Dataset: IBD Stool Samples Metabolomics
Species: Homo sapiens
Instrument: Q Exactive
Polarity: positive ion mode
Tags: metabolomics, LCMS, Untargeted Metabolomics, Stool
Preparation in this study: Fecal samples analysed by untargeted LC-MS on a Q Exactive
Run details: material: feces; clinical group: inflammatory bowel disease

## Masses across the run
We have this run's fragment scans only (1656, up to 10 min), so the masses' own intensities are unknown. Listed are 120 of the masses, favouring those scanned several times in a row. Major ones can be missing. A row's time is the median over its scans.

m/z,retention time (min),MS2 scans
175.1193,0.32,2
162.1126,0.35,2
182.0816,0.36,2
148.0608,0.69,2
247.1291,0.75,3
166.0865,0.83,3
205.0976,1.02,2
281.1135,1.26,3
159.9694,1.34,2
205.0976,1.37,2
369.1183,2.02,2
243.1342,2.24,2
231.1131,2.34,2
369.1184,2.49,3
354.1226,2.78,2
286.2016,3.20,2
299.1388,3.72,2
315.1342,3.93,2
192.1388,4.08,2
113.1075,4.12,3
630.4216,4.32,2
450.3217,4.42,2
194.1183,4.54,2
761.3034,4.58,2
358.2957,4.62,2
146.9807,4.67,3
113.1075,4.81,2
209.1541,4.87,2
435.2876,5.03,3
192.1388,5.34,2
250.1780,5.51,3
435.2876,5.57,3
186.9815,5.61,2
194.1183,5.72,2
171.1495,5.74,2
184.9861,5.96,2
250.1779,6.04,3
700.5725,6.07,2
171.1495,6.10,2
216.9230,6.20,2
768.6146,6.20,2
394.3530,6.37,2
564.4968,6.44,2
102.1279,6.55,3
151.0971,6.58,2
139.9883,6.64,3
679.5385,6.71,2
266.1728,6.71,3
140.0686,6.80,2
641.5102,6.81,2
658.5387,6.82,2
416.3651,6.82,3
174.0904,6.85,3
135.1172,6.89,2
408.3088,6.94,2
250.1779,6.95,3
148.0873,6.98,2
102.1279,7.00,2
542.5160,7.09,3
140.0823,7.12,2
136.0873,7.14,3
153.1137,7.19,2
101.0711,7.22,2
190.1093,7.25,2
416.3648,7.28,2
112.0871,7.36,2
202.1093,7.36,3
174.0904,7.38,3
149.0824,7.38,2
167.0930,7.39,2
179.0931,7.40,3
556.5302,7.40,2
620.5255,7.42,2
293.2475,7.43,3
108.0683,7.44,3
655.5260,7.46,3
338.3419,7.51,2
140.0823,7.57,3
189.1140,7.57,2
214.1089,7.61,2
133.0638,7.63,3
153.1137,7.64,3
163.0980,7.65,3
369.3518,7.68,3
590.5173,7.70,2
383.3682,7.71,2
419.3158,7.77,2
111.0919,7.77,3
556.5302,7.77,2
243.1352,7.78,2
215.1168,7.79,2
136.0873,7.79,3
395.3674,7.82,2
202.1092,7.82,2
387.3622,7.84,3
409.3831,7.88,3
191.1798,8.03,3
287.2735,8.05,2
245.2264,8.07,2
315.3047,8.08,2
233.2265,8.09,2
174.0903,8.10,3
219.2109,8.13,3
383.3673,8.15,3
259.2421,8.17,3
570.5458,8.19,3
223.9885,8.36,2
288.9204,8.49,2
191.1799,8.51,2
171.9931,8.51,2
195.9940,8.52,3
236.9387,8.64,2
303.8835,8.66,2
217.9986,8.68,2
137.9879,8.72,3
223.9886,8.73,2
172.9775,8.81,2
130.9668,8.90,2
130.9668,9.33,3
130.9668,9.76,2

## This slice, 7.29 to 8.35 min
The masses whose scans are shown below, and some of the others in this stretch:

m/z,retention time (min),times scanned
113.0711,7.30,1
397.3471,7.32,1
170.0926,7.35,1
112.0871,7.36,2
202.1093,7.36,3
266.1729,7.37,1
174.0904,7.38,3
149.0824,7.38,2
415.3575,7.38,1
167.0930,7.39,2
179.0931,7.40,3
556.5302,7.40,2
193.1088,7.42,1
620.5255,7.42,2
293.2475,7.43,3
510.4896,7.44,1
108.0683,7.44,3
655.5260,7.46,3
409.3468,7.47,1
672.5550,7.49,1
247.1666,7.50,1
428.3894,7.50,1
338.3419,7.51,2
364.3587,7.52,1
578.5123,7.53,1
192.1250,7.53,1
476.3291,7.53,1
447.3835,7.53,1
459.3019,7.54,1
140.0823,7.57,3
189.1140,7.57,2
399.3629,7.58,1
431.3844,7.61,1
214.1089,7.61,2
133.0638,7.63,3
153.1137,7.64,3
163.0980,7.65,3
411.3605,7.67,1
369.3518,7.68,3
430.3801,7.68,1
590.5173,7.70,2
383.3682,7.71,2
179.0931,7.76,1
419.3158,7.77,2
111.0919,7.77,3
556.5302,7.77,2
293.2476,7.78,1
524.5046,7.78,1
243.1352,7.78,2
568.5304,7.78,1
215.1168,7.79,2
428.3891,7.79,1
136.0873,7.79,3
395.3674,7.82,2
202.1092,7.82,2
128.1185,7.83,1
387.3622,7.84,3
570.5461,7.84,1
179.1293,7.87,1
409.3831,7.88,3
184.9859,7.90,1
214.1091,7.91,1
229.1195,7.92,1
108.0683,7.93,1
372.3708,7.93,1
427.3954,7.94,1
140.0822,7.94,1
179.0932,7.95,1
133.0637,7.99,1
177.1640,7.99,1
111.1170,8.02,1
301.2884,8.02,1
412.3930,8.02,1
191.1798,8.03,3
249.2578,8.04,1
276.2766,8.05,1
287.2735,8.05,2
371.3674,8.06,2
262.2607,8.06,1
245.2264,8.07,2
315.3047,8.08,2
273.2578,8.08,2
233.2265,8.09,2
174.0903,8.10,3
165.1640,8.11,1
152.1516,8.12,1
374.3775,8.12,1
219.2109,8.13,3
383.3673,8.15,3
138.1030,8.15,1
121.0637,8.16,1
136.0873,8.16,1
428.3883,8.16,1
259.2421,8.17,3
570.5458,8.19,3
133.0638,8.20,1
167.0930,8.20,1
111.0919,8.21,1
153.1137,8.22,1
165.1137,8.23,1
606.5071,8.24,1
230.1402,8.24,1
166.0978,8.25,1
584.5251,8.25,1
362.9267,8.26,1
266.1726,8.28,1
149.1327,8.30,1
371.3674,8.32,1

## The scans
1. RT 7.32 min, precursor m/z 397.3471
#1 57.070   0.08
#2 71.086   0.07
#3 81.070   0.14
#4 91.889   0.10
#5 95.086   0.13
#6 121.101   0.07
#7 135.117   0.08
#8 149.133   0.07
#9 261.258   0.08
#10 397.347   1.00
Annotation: Ion C28H45O+, likely [M+H]+ of C28H44O; structure open.
Assigned peaks:
57.070: C4H9+
71.086: C5H11+
81.070: C6H9+
95.086: C7H11+
121.101: C9H13+
135.117: C10H15+
149.133: C11H17+
261.258: C19H33+
397.347: C28H45O+ precursor
Structure candidates for C28H44O [M+H]+, most likely first:
campesta-3,5-dien-7-one, CC(C)C(C)CCC(C)C1CCC2C3C(=O)C=C4C=CCCC4(C)C3CCC12C, p=10%
not listed, p=90%

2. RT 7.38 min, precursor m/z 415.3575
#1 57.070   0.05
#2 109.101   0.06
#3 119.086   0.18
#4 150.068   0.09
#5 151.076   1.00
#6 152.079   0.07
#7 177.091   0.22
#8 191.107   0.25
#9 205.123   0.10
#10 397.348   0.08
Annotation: Best ion formula, uncertain: C28H47O2+.
Assigned peaks:
57.070: C4H9+
109.101: C8H13+
119.086: C9H11+
151.076: C9H11O2+
177.091: C11H13O2+
191.107: C12H15O2+
205.123: C13H17O2+
397.348: C28H45O+ loss of H2O

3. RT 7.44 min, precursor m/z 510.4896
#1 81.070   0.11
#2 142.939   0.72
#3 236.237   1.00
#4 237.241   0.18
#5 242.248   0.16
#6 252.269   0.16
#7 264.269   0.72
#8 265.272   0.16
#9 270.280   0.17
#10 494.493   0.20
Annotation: Level 3: Cer 32:1;O2 | C32H63NO3 | [M+H]+. Only the total of carbons and double bonds is known.
Assigned peaks:
81.070: C6H9+
236.237: C16H30N+
242.248: C15H32NO+
252.269: C17H34N+
264.269: C18H34N+
270.280: C17H36NO+

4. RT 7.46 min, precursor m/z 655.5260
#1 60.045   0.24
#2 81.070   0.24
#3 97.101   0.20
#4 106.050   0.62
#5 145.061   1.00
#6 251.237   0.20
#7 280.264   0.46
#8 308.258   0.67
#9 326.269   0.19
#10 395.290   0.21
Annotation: Ion C37H71N2O7+, likely [M+H]+ of C37H70N2O7; structure open.
Assigned peaks:
60.045: C2H6NO+
81.070: C6H9+
97.101: C7H13+
106.050: C3H8NO3+
145.061: C5H9N2O3+
251.237: C17H31O+
280.264: C18H34NO+
308.258: C19H34NO2+
326.269: C19H36NO3+
395.290: C22H39N2O4+

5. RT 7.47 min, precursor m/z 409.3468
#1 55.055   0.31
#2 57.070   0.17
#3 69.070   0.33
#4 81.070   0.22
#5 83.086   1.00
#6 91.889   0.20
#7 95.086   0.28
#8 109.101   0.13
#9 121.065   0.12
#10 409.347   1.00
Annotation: Tentatively CCC(C=CC(C)C1CCC2C3CCC4=CC(=O)C=CC4(C)C3CCC12C)C(C)C (C29H44O, [M+H]+). Class: Steroids and steroid derivatives.
Assigned peaks:
55.055: C4H7+
57.070: C4H9+
69.070: C5H9+
81.070: C6H9+
83.086: C6H11+
95.086: C7H11+
109.101: C8H13+
121.065: C8H9O+
409.347: C29H45O+ precursor
Structure candidates for C29H44O [M+H]+, most likely first:
CCC(C=CC(C)C1CCC2C3CCC4=CC(=O)C=CC4(C)C3CCC12C)C(C)C, p=56%
CCC(C=CC(C)C1CCC2C3CC(=O)C4=CC=CCC4(C)C3CCC12C)C(C)C, p=6%
CCC(C=CC(C)C1CCC2C3CCC4=CC=CC(=O)C4(C)C3CCC12C)C(C)C, p=5%
not listed, p=33%

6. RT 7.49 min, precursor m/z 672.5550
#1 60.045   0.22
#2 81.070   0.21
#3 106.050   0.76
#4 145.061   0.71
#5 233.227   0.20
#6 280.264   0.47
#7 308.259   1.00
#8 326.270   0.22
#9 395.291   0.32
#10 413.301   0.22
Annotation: Comes out with scan 4, and the two masses fit one molecule, C37H70N2O7, as [M+H]+ there and [M+NH4]+ here. [M+NH4]+ of C37H70N2O7; a weak lead is CC(C)CCCCCCCCCCCC(=O)OC(CCCCCCCCCCCC(C)C)CC(=O)NCC(=O)NC(CO)C(=O)O or something close to it.
Assigned peaks:
60.045: C2H6NO+
81.070: C6H9+
106.050: C3H8NO3+
145.061: C5H9N2O3+
233.227: C17H29+
280.264: C18H34NO+
308.259: C19H34NO2+
326.270: C19H36NO3+
413.301: C22H41N2O5+
Structure candidates for C37H70N2O7 [M+NH4]+, most likely first:
CC(C)CCCCCCCCCCCC(=O)OC(CCCCCCCCCCCC(C)C)CC(=O)NCC(=O)NC(CO)C(=O)O, p=20%
not listed, p=80%

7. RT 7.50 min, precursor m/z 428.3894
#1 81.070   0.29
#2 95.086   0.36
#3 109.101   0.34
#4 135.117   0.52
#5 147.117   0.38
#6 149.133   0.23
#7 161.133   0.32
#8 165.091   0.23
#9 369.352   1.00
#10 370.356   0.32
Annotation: Best ion formula, uncertain: C29H50NO+.
Assigned peaks:
81.070: C6H9+
95.086: C7H11+
109.101: C8H13+
135.117: C10H15+
147.117: C11H15+
149.133: C11H17+
161.133: C12H17+
369.352: C27H45+ loss of C2H5NO

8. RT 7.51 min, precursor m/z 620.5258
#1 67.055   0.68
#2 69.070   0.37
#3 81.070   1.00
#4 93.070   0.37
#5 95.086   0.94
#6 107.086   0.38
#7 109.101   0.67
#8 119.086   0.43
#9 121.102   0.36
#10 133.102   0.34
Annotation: Best ion formula, uncertain: C38H70NO5+.
Assigned peaks:
67.055: C5H7+
69.070: C5H9+
81.070: C6H9+
93.070: C7H9+
95.086: C7H11+
107.086: C8H11+
109.101: C8H13+
119.086: C9H11+
121.102: C9H13+
133.102: C10H13+

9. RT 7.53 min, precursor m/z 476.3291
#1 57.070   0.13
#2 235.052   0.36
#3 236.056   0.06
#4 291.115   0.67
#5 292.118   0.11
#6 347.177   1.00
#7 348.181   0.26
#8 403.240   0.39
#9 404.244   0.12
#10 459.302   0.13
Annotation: Tentatively bis(2,4-ditert-butylphenyl) hydrogen phosphite, CC(C)(C)c1ccc(OP(O)Oc2ccc(C(C)(C)C)cc2C(C)(C)C)c(C(C)(C)C)c1 (C28H43O3P, [M+NH4]+). Class: Benzene and substituted derivatives.
Assigned peaks:
57.070: C4H9+
235.052: C12H12O3P+
291.115: C16H20O3P+
347.177: C20H28O3P+
403.240: C24H36O3P+ loss of C4H11N
459.302: C28H44O3P+ loss of NH3
Structure candidates for C28H43O3P [M+NH4]+, most likely first:
bis(2,4-ditert-butylphenyl) hydrogen phosphite, CC(C)(C)c1ccc(OP(O)Oc2ccc(C(C)(C)C)cc2C(C)(C)C)c(C(C)(C)C)c1, p=59%
not listed, p=41%

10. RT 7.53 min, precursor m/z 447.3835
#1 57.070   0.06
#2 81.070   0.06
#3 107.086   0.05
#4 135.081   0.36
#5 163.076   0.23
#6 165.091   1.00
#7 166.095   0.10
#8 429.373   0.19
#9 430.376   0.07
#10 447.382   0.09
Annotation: The ion is C29H51O3+. Class: Prenol lipids.
Assigned peaks:
57.070: C4H9+
81.070: C6H9+
107.086: C8H11+
135.081: C9H11O+
163.076: C10H11O2+
165.091: C10H13O2+
429.373: C29H49O2+ loss of H2O
447.382: C29H51O3+ precursor

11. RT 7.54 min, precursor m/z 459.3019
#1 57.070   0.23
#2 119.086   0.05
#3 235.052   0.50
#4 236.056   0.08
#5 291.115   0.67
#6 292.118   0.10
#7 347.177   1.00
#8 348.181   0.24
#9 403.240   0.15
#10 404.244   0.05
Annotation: Comes out with scan 9, and together they fit one molecule, C28H43O3P, as [M+NH4]+ there and [M+H]+ here. So this ion is probably C28H44O3P+.
Assigned peaks:
57.070: C4H9+
119.086: C9H11+
235.052: C12H12O3P+
291.115: C16H20O3P+
347.177: C20H28O3P+
403.240: C24H36O3P+ loss of C4H8
Structure candidates for C28H43O3P [M+H]+, most likely first:
bis(2,4-ditert-butylphenyl) hydrogen phosphite, CC(C)(C)c1ccc(OP(O)Oc2ccc(C(C)(C)C)cc2C(C)(C)C)c(C(C)(C)C)c1, p=49%
bis(3,5-ditert-butylphenyl) hydrogen phosphite, CC(C)(C)c1cc(OP(O)Oc2cc(C(C)(C)C)cc(C(C)(C)C)c2)cc(C(C)(C)C)c1, p=3%
bis(3,4-ditert-butylphenyl) hydrogen phosphite, CC(C)(C)c1ccc(OP(O)Oc2ccc(C(C)(C)C)c(C(C)(C)C)c2)cc1C(C)(C)C, p=3%
not listed, p=45%

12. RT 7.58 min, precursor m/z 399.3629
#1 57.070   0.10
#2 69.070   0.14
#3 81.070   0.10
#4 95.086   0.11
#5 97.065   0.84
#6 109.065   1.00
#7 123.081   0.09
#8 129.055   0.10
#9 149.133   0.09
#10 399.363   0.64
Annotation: Tentatively campest-4-en-3-one, CC(C)C(C)CCC(C)C1CCC2C3CCC4=CC(=O)CCC4(C)C3CCC12C (C28H46O, [M+H]+). Class: Steroids and steroid derivatives.
Assigned peaks:
57.070: C4H9+
69.070: C5H9+
81.070: C6H9+
95.086: C7H11+
97.065: C6H9O+
109.065: C7H9O+
123.081: C8H11O+
149.133: C11H17+
399.363: C28H47O+ precursor
Structure candidates for C28H46O [M+H]+, most likely first:
campest-4-en-3-one, CC(C)C(C)CCC(C)C1CCC2C3CCC4=CC(=O)CCC4(C)C3CCC12C, p=66%
CCC(C)CCCC(C)C1CCC2C3CCC4=CC(=O)CCC4(C)C3CCC12C, p=3%
not listed, p=31%

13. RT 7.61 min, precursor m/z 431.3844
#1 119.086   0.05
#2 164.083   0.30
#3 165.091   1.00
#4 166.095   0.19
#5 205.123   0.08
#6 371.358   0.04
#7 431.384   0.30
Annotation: Candidate ion formulas, none certain: C24H51N2O4+, score 0.64. If C24H51N2O4+: peaks explained: 205.123 C13H17O2+, 165.091 C10H13O2+, 119.086 C9H11+. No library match.

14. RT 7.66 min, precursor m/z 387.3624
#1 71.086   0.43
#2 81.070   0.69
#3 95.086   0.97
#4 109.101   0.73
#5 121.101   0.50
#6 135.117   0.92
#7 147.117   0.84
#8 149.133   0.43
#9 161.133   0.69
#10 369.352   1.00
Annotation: Ion C27H47O+, likely [M+H]+ of C27H46O; structure open. Class: Steroids and steroid derivatives.
Assigned peaks:
71.086: C5H11+
81.070: C6H9+
95.086: C7H11+
109.101: C8H13+
121.101: C9H13+
135.117: C10H15+
147.117: C11H15+
149.133: C11H17+
161.133: C12H17+
369.352: C27H45+ loss of H2O
Structure candidates for C27H46O [M+H]+, most likely first:
Cholestan-3-One, CC(C)CCCC(C)C1CCC2C3CCC4CC(=O)CCC4(C)C3CCC12C, p=30%
CC(C)CCCC(C)C1CCC2C3CCC4CC(O)CCC45CC35CCC12C, p=5%
not listed, p=65%

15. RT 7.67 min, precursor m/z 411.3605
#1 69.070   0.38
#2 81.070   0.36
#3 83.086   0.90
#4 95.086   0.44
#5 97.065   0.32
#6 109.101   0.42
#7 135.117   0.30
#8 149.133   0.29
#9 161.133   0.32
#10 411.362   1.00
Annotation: The ion is C29H47O+. Class: Steroids and steroid derivatives.
Assigned peaks:
69.070: C5H9+
81.070: C6H9+
83.086: C6H11+
95.086: C7H11+
97.065: C6H9O+
109.101: C8H13+
135.117: C10H15+
149.133: C11H17+
161.133: C12H17+
411.362: C29H47O+ precursor
Structure candidates for C29H46O [M+H]+, most likely first:
7-dehydroporiferasterol, CCC(C=CC(C)C1CCC2C3=CC=C4CC(O)CCC4(C)C3CCC21C)C(C)C, p=11%
not listed, p=89%

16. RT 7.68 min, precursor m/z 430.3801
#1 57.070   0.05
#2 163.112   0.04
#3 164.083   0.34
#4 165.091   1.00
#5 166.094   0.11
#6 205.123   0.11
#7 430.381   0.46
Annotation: C29H50O2, [M]+: alpha-Tocopherol or an isomer (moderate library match). C1CC(C)(CCCC(C)CCCC(C)CCCC(C)C)Oc2c(C)c(C)c(O)c(C)c21 Chain isomers are possible.
Assigned peaks:
163.112: C11H15O+
165.091: C10H13O2+
205.123: C13H17O2+
430.381: C29H50O2+ precursor

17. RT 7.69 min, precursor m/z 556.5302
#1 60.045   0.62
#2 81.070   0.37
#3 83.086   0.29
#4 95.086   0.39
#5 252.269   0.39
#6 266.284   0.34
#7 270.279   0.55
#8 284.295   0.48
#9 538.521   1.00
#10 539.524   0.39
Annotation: Ion C34H70NO4+, likely [M+H]+ of C34H69NO4; structure open.
Assigned peaks:
60.045: C2H6NO+
81.070: C6H9+
83.086: C6H11+
95.086: C7H11+
252.269: C17H34N+
266.284: C18H36N+
270.279: C17H36NO+
284.295: C18H38NO+
538.521: C34H68NO3+ loss of H2O

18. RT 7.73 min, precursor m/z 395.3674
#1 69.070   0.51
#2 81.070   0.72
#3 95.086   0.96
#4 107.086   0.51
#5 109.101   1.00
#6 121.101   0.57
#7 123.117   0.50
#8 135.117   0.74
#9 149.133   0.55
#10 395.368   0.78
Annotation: The ion is C29H47+. Class: Steroids and steroid derivatives.
Assigned peaks:
69.070: C5H9+
81.070: C6H9+
95.086: C7H11+
107.086: C8H11+
109.101: C8H13+
121.101: C9H13+
123.117: C9H15+
135.117: C10H15+
149.133: C11H17+
395.368: C29H47+ precursor

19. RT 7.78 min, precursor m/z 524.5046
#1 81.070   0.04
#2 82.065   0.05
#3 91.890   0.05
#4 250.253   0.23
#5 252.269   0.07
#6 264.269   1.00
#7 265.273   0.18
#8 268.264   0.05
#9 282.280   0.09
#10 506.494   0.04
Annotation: Fragments are those of a ceramide. Mass fits Cer 18:1;O2/15:0, C33H65NO3, as [M+H]+. Double-bond positions are not determined.
Assigned peaks:
81.070: C6H9+
82.065: C5H8N+
250.253: C17H32N+
252.269: C17H34N+
264.269: C18H34N+
268.264: C17H34NO+
282.280: C18H36NO+
506.494: C33H64NO2+ loss of H2O

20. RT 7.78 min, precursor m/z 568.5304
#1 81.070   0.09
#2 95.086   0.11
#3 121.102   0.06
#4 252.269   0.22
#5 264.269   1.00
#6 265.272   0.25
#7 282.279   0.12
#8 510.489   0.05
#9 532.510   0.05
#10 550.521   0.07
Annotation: Ion C35H70NO4+, likely [M+H]+ of C35H69NO4; structure open. Class: Sphingolipids.
Assigned peaks:
81.070: C6H9+
95.086: C7H11+
121.102: C9H13+
252.269: C17H34N+
264.269: C18H34N+
282.279: C18H36NO+
510.489: C32H64NO3+ loss of C3H6O
532.510: C35H66NO2+ loss of 2 H2O
550.521: C35H68NO3+ loss of H2O
Structure candidates for C35H69NO4 [M+H]+, most likely first:
CCCCCCCCCCCCCC=CC(O)C(CO)NC(=O)CCCCCCCCCCCCCCCOC, p=18%
not listed, p=82%

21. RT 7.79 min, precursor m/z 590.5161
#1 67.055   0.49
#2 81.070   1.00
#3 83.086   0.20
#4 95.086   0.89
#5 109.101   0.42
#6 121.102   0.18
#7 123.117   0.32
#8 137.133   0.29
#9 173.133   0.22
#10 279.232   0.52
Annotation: Ion C37H68NO4+, likely [M+NH4]+ of C37H64O4; structure open.
Assigned peaks:
67.055: C5H7+
81.070: C6H9+
83.086: C6H11+
95.086: C7H11+
109.101: C8H13+
121.102: C9H13+
123.117: C9H15+
137.133: C10H17+
173.133: C13H17+
279.232: C18H31O2+

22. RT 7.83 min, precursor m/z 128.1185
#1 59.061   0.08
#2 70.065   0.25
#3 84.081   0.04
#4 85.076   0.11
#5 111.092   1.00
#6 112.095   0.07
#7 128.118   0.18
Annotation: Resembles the [M+H]+ spectrum of 1-Methylhistamine (Cn1cnc(CCN)c1, m/z 126.1026); the precursor differs by +H2. Likely C6H13N3, observed as [M+H]+. Treat the relationship as a lead only.
Assigned peaks:
70.065: C4H8N+ loss of C2H6N2
84.081: C5H10N+ loss of CH4N2
111.092: C6H11N2+ loss of NH3
128.118: C6H14N3+ precursor

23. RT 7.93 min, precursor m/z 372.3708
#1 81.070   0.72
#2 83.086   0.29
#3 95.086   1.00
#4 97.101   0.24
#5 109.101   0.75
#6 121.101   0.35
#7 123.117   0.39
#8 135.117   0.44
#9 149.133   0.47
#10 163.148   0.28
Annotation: The ion is C27H47+. Class: Steroids and steroid derivatives. What was isolated is the M+1 isotope of that ion.

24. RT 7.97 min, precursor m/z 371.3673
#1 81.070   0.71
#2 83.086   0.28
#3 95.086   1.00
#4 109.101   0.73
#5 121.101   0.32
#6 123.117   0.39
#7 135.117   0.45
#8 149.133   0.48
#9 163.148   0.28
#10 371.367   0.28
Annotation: The ion is C27H47+. Class: Steroids and steroid derivatives.
Assigned peaks:
81.070: C6H9+
83.086: C6H11+
95.086: C7H11+
109.101: C8H13+
121.101: C9H13+
123.117: C9H15+
135.117: C10H15+
149.133: C11H17+
163.148: C12H19+
371.367: C27H47+ precursor

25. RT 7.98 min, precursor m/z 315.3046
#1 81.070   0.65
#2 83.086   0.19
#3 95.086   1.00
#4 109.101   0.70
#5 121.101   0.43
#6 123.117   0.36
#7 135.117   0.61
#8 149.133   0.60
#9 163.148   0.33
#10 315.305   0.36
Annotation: The ion is C23H39+.
Assigned peaks:
81.070: C6H9+
83.086: C6H11+
95.086: C7H11+
109.101: C8H13+
121.101: C9H13+
123.117: C9H15+
135.117: C10H15+
149.133: C11H17+
163.148: C12H19+
315.305: C23H39+ precursor

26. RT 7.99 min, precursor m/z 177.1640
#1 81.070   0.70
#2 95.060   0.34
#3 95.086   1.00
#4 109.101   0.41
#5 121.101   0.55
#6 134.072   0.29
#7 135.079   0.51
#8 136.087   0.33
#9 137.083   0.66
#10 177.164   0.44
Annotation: The ion is C13H21+.
Assigned peaks:
81.070: C6H9+ loss of C7H12
95.086: C7H11+ loss of C6H10
109.101: C8H13+ loss of C5H8
121.101: C9H13+ loss of C4H8
177.164: C13H21+ precursor

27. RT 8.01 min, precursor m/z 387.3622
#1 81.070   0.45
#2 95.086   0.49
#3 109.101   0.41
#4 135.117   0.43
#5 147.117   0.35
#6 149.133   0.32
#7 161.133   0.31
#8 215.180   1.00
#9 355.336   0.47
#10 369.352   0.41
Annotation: Ion C27H47O+, likely [M+H]+ of C27H46O; structure open. Class: Steroids and steroid derivatives.
Assigned peaks:
81.070: C6H9+
95.086: C7H11+
109.101: C8H13+
135.117: C10H15+
147.117: C11H15+
149.133: C11H17+
161.133: C12H17+
215.180: C16H23+
355.336: C26H43+ loss of CH4O
369.352: C27H45+ loss of H2O
Structure candidates for C27H46O [M+H]+, most likely first:
Cholestan-3-One, CC(C)CCCC(C)C1CCC2C3CCC4CC(=O)CCC4(C)C3CCC12C, p=30%
CC(C)CCCC(C)C1CCC2C3CCC4CC(O)CCC45CC35CCC12C, p=5%
not listed, p=65%

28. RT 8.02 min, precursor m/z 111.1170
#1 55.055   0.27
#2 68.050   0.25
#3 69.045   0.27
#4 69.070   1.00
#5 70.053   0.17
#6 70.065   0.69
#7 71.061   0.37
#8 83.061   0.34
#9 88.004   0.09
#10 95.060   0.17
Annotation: Precursor loses C3H6 to 69.070, C4H8 to 55.055. Small ions: 69.070 C5H9+, 55.055 C4H7+. Formula: undetermined. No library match.

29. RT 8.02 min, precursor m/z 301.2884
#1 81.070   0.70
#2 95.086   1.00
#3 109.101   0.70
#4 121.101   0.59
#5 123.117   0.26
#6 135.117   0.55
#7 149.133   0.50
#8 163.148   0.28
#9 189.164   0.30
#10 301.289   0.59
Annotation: The ion is C22H37+.
Assigned peaks:
81.070: C6H9+
95.086: C7H11+
109.101: C8H13+
121.101: C9H13+
123.117: C9H15+
135.117: C10H15+
149.133: C11H17+
163.148: C12H19+
189.164: C14H21+
301.289: C22H37+ precursor

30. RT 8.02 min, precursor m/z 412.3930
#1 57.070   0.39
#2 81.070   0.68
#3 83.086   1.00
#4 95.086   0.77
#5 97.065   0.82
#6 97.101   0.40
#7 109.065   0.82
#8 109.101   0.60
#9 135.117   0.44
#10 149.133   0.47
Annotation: Small ions: 149.133 C11H17+, 135.117 C10H15+, 109.101 C8H13+, 109.065 C7H9O+, 97.101 C7H13+, 97.065 C6H9O+, 95.086 C7H11+, 83.086 C6H11+, 81.070 C6H9+, 57.070 C4H9+. Formula: undetermined. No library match.

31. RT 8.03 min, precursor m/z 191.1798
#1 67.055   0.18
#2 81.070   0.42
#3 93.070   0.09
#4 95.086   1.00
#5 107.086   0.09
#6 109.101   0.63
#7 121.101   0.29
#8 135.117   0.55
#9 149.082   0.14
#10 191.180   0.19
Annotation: The ion is C14H23+.
Assigned peaks:
67.055: C5H7+
81.070: C6H9+
93.070: C7H9+ loss of C7H14
95.086: C7H11+ loss of C7H12
107.086: C8H11+ loss of C6H12
109.101: C8H13+ loss of C6H10
121.101: C9H13+ loss of C5H10
135.117: C10H15+ loss of C4H8
191.180: C14H23+ precursor

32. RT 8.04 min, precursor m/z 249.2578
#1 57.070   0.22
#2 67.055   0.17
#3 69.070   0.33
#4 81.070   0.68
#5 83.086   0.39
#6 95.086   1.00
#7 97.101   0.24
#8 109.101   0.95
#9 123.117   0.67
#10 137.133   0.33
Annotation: The ion is C18H33+.
Assigned peaks:
57.070: C4H9+
67.055: C5H7+
69.070: C5H9+
81.070: C6H9+
83.086: C6H11+
95.086: C7H11+
97.101: C7H13+
109.101: C8H13+
123.117: C9H15+
137.133: C10H17+

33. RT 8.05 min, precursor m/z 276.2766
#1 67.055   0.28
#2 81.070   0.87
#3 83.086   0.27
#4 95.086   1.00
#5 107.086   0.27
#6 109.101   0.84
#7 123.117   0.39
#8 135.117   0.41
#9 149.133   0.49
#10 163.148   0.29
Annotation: Small ions: 67.055 C5H7+. Formula: undetermined. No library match.

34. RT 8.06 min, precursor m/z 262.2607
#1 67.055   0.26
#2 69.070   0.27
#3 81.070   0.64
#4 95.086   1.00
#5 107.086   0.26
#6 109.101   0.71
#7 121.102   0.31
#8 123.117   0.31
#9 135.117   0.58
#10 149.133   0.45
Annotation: Formula: undetermined. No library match.

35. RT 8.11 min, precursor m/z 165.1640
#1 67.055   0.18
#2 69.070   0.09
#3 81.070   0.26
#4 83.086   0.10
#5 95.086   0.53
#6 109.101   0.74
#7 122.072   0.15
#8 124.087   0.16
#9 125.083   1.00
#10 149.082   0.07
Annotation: The ion is C12H21+.
Assigned peaks:
67.055: C5H7+ loss of C7H14
69.070: C5H9+ loss of C7H12
81.070: C6H9+ loss of C6H12
83.086: C6H11+ loss of C6H10
95.086: C7H11+ loss of C5H10
109.101: C8H13+ loss of C4H8

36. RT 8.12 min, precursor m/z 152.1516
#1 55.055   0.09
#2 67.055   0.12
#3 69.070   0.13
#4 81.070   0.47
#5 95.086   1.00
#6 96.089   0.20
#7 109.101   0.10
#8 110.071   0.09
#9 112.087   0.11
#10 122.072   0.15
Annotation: Formula: undetermined. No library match.

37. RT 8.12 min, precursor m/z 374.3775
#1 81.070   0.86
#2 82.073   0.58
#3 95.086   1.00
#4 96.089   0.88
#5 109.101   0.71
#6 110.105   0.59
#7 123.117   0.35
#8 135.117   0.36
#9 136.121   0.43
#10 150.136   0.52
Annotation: Small ions: 135.117 C10H15+, 123.117 C9H15+, 109.101 C8H13+, 95.086 C7H11+, 81.070 C6H9+. Formula: undetermined. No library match.

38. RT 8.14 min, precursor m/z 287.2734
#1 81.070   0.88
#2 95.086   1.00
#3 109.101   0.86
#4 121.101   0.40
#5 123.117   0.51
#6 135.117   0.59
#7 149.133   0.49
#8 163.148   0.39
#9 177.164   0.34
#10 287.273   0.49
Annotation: The ion is C21H35+.
Assigned peaks:
81.070: C6H9+
95.086: C7H11+
109.101: C8H13+
121.101: C9H13+
123.117: C9H15+
135.117: C10H15+
149.133: C11H17+
163.148: C12H19+
177.164: C13H21+
287.273: C21H35+ precursor

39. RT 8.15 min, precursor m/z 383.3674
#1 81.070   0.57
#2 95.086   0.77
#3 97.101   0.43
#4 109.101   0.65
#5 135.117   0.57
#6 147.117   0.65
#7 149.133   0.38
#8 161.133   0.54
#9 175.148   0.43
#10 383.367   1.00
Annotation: The ion is C28H47+. Class: Steroids and steroid derivatives.
Assigned peaks:
81.070: C6H9+
95.086: C7H11+
97.101: C7H13+
109.101: C8H13+
135.117: C10H15+
147.117: C11H15+
149.133: C11H17+
161.133: C12H17+
175.148: C13H19+
383.367: C28H47+ precursor

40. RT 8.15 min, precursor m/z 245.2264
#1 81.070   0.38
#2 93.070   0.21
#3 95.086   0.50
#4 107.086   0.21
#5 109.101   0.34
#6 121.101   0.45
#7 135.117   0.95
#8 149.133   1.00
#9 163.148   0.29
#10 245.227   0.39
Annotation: The ion is C18H29+.
Assigned peaks:
81.070: C6H9+
93.070: C7H9+
95.086: C7H11+
107.086: C8H11+
109.101: C8H13+
121.101: C9H13+
135.117: C10H15+
149.133: C11H17+ loss of C7H12
163.148: C12H19+ loss of C6H10
245.227: C18H29+ precursor

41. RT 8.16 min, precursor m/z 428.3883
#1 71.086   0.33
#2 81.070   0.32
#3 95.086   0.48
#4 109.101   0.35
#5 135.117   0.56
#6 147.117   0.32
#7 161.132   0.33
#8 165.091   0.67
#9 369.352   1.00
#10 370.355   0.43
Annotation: Best ion formula, uncertain: C29H50NO+.
Assigned peaks:
71.086: C5H11+
81.070: C6H9+
95.086: C7H11+
109.101: C8H13+
135.117: C10H15+
147.117: C11H15+
161.132: C12H17+
369.352: C27H45+ loss of C2H5NO

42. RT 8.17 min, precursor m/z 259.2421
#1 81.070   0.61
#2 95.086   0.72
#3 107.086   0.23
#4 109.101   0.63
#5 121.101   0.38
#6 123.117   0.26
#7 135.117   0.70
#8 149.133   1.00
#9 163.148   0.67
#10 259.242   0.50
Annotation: The ion is C19H31+.
Assigned peaks:
81.070: C6H9+
95.086: C7H11+
107.086: C8H11+
109.101: C8H13+
121.101: C9H13+
123.117: C9H15+
135.117: C10H15+
149.133: C11H17+
163.148: C12H19+ loss of C7H12
259.242: C19H31+ precursor

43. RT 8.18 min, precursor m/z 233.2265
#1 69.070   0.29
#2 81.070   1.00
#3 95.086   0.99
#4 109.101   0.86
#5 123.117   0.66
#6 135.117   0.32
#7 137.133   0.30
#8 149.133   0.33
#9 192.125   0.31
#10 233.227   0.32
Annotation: The ion is C17H29+.
Assigned peaks:
69.070: C5H9+
81.070: C6H9+
95.086: C7H11+
109.101: C8H13+
123.117: C9H15+
135.117: C10H15+ loss of C7H14
137.133: C10H17+ loss of C7H12
149.133: C11H17+ loss of C6H12
233.227: C17H29+ precursor
Structure candidates for C17H30O [M+H-H2O]+, most likely first:
heptadeca-7,9,12-trien-6-ol, CCCCC=CCC=CC=CC(O)CCCCC, p=11%
C=CCCCCCC(O)C=CC=CCCCCC (in silico), p=4%
not listed, p=85%

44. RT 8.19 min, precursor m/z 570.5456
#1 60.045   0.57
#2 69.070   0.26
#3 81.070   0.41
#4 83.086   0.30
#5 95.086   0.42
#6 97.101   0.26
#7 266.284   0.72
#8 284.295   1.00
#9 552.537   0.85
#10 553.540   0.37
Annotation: Ion C35H72NO4+, likely [M+H]+ of C35H71NO4; structure open. Class: Sphingolipids.
Assigned peaks:
60.045: C2H6NO+
69.070: C5H9+
81.070: C6H9+
83.086: C6H11+
95.086: C7H11+
97.101: C7H13+
266.284: C18H36N+
284.295: C18H38NO+
552.537: C35H70NO3+ loss of H2O

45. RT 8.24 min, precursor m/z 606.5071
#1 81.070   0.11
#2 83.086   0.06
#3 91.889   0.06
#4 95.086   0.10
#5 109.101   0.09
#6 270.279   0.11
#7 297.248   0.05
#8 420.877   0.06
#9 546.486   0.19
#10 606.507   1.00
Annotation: Best ion formula, uncertain: C35H69NNaO5+.
Assigned peaks:
81.070: C6H9+
83.086: C6H11+
95.086: C7H11+
109.101: C8H13+
270.279: C17H36NO+
546.486: C33H65NNaO3+ loss of C2H4O2
606.507: C35H69NNaO5+ precursor

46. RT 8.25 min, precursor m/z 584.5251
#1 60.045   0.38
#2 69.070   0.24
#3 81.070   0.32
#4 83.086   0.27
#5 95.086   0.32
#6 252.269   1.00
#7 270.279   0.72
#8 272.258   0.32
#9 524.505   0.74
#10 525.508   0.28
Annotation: Ion C35H70NO5+, likely [M+H]+ of C35H69NO5; structure open.
Assigned peaks:
60.045: C2H6NO+
69.070: C5H9+
81.070: C6H9+
83.086: C6H11+
95.086: C7H11+
252.269: C17H34N+
270.279: C17H36NO+
272.258: C16H34NO2+
524.505: C33H66NO3+ loss of C2H4O2

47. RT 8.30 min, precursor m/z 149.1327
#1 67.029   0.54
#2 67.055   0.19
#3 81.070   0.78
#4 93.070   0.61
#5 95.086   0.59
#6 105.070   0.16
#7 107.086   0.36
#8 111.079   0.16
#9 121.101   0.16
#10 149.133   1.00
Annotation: The ion is C11H17+.
Assigned peaks:
67.055: C5H7+ loss of C6H10
81.070: C6H9+ loss of C5H8
93.070: C7H9+ loss of C4H8
95.086: C7H11+ loss of C4H6
105.070: C8H9+ loss of C3H8
107.086: C8H11+ loss of C3H6
121.101: C9H13+ loss of C2H4
149.133: C11H17+ precursor
Structure candidates for C11H18O [M+H-H2O]+, most likely first:
Nopol, CC1(C)C2CC=C(CCO)C1C2, p=28%
not listed, p=72%

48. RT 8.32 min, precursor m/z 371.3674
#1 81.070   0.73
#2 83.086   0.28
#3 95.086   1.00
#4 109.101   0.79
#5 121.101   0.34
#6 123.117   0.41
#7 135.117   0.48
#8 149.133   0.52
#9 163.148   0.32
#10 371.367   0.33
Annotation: The ion is C27H47+. Class: Steroids and steroid derivatives.
Assigned peaks:
81.070: C6H9+
83.086: C6H11+
95.086: C7H11+
109.101: C8H13+
121.101: C9H13+
123.117: C9H15+
135.117: C10H15+
149.133: C11H17+
163.148: C12H19+
371.367: C27H47+ precursor

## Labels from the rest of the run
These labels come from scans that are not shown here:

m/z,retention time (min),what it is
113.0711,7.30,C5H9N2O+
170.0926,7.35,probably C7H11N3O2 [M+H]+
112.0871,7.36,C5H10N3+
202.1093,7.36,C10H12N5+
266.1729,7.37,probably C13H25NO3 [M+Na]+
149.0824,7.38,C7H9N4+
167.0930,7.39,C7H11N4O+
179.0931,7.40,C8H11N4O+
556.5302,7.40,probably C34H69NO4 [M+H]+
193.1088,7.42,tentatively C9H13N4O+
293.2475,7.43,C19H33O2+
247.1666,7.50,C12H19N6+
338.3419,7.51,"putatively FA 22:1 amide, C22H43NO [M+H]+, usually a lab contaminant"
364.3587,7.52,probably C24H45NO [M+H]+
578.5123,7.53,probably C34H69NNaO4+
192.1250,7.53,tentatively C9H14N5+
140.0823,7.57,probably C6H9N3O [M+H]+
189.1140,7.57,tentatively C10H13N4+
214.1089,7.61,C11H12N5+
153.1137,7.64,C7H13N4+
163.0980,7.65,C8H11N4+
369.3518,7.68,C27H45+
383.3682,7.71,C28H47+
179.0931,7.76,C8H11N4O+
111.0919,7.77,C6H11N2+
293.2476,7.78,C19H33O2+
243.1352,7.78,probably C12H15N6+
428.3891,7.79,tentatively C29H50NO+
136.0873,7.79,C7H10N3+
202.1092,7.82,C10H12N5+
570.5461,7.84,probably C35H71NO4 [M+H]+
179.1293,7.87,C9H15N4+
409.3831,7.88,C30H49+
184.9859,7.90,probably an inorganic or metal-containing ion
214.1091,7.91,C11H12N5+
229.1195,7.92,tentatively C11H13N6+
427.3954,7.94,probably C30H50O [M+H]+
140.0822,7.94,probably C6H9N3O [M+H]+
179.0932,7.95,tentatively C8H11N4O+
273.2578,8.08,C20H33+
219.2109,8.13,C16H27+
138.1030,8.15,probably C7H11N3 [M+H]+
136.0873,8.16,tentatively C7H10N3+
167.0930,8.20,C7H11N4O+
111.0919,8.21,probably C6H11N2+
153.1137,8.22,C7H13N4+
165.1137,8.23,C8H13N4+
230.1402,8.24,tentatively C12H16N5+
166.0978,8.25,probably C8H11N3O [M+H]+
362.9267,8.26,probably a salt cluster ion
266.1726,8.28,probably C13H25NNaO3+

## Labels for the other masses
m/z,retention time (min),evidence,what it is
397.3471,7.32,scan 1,probably C28H44O [M+H]+
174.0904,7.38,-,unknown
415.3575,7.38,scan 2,tentatively C28H47O2+
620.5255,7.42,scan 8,tentatively C38H70NO5+
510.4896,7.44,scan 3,"Cer 32:1;O2, C32H63NO3 [M+H]+"
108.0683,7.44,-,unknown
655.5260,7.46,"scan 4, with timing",probably [M+H]+ of the molecule that gives 672.5550 (C37H70N2O7)
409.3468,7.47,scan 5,"tentatively CCC(C=CC(C)C1CCC2C3CCC4=CC(=O)C=CC4(C)C3CCC12C)C(C)C, C29H44O [M+H]+"
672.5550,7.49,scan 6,"tentatively CC(C)CCCCCCCCCCCC(=O)OC(CCCCCCCCCCCC(C)C)CC(=O)NCC(=O)NC(CO)C(=O)O or an isomer, C37H70N2O7 [M+NH4]+"
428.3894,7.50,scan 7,tentatively C29H50NO+
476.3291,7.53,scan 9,"tentatively bis(2,4-ditert-butylphenyl) hydrogen phosphite, C28H43O3P [M+NH4]+, usually a lab contaminant"
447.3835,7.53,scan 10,C29H51O3+
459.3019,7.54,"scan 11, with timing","probably [M+H]+ of the molecule that gives 476.3291 (C28H43O3P), usually a lab contaminant"
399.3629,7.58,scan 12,"tentatively campest-4-en-3-one, C28H46O [M+H]+"
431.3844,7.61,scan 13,unknown
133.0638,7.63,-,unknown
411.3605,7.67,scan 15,C29H47O+
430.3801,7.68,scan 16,"tentatively alpha-Tocopherol or an isomer, C29H50O2 [M]+"
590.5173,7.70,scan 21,probably C37H64O4 [M+NH4]+
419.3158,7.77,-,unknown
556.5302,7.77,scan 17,probably C34H69NO4 [M+H]+
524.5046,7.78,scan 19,"Cer 18:1;O2/15:0, C33H65NO3 [M+H]+"
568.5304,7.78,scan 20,probably C35H69NO4 [M+H]+
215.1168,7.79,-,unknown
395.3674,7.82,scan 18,C29H47+
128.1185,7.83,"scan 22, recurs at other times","probably C6H13N3 [M+H]+ (perhaps background, or a peak's tail)"
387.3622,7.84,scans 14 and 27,probably C27H46O [M+H]+
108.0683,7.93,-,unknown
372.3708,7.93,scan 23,perhaps an isotope peak of C27H47+
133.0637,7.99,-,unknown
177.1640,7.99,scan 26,C13H21+
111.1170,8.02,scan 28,unknown
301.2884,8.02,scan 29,C22H37+
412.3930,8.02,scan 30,unknown
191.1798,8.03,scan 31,C14H23+
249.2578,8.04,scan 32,C18H33+
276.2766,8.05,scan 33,unknown
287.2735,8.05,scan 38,C21H35+
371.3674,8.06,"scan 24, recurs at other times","C27H47+ (perhaps background, or a peak's tail)"
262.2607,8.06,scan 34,unknown
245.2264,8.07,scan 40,C18H29+
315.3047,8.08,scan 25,C23H39+
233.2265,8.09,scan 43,C17H29+
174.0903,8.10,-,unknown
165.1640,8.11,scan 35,C12H21+
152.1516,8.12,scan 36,unknown
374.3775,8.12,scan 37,unknown
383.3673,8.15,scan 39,C28H47+
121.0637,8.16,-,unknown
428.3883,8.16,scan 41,tentatively C29H50NO+
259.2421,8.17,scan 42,C19H31+
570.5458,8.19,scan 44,probably C35H71NO4 [M+H]+
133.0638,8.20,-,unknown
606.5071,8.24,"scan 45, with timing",probably [M+Na]+ of the molecule that gives 584.5251 (C35H69NO5)
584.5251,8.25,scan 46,probably C35H69NO5 [M+H]+
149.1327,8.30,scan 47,C11H17+
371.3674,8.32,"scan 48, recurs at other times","C27H47+ (perhaps background, or a peak's tail)"

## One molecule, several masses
- At 7.49 min, 2 masses probably come from one molecule, tentatively CC(C)CCCCCCCCCCCC(=O)OC(CCCCCCCCCCCC(C)C)CC(=O)NCC(=O)NC(CO)C(=O)O or an isomer (C37H70N2O7): 672.5550 [M+NH4]+ and 655.5260 [M+H]+.
- At 7.53 min, 2 masses probably come from one molecule, tentatively bis(2,4-ditert-butylphenyl) hydrogen phosphite (C28H43O3P), usually a lab contaminant: 476.3291 [M+NH4]+ and 459.3019 [M+H]+.
- At 8.25 min, 2 masses probably come from one molecule, C35H69NO5: 584.5251 [M+H]+ and 606.5071 [M+Na]+.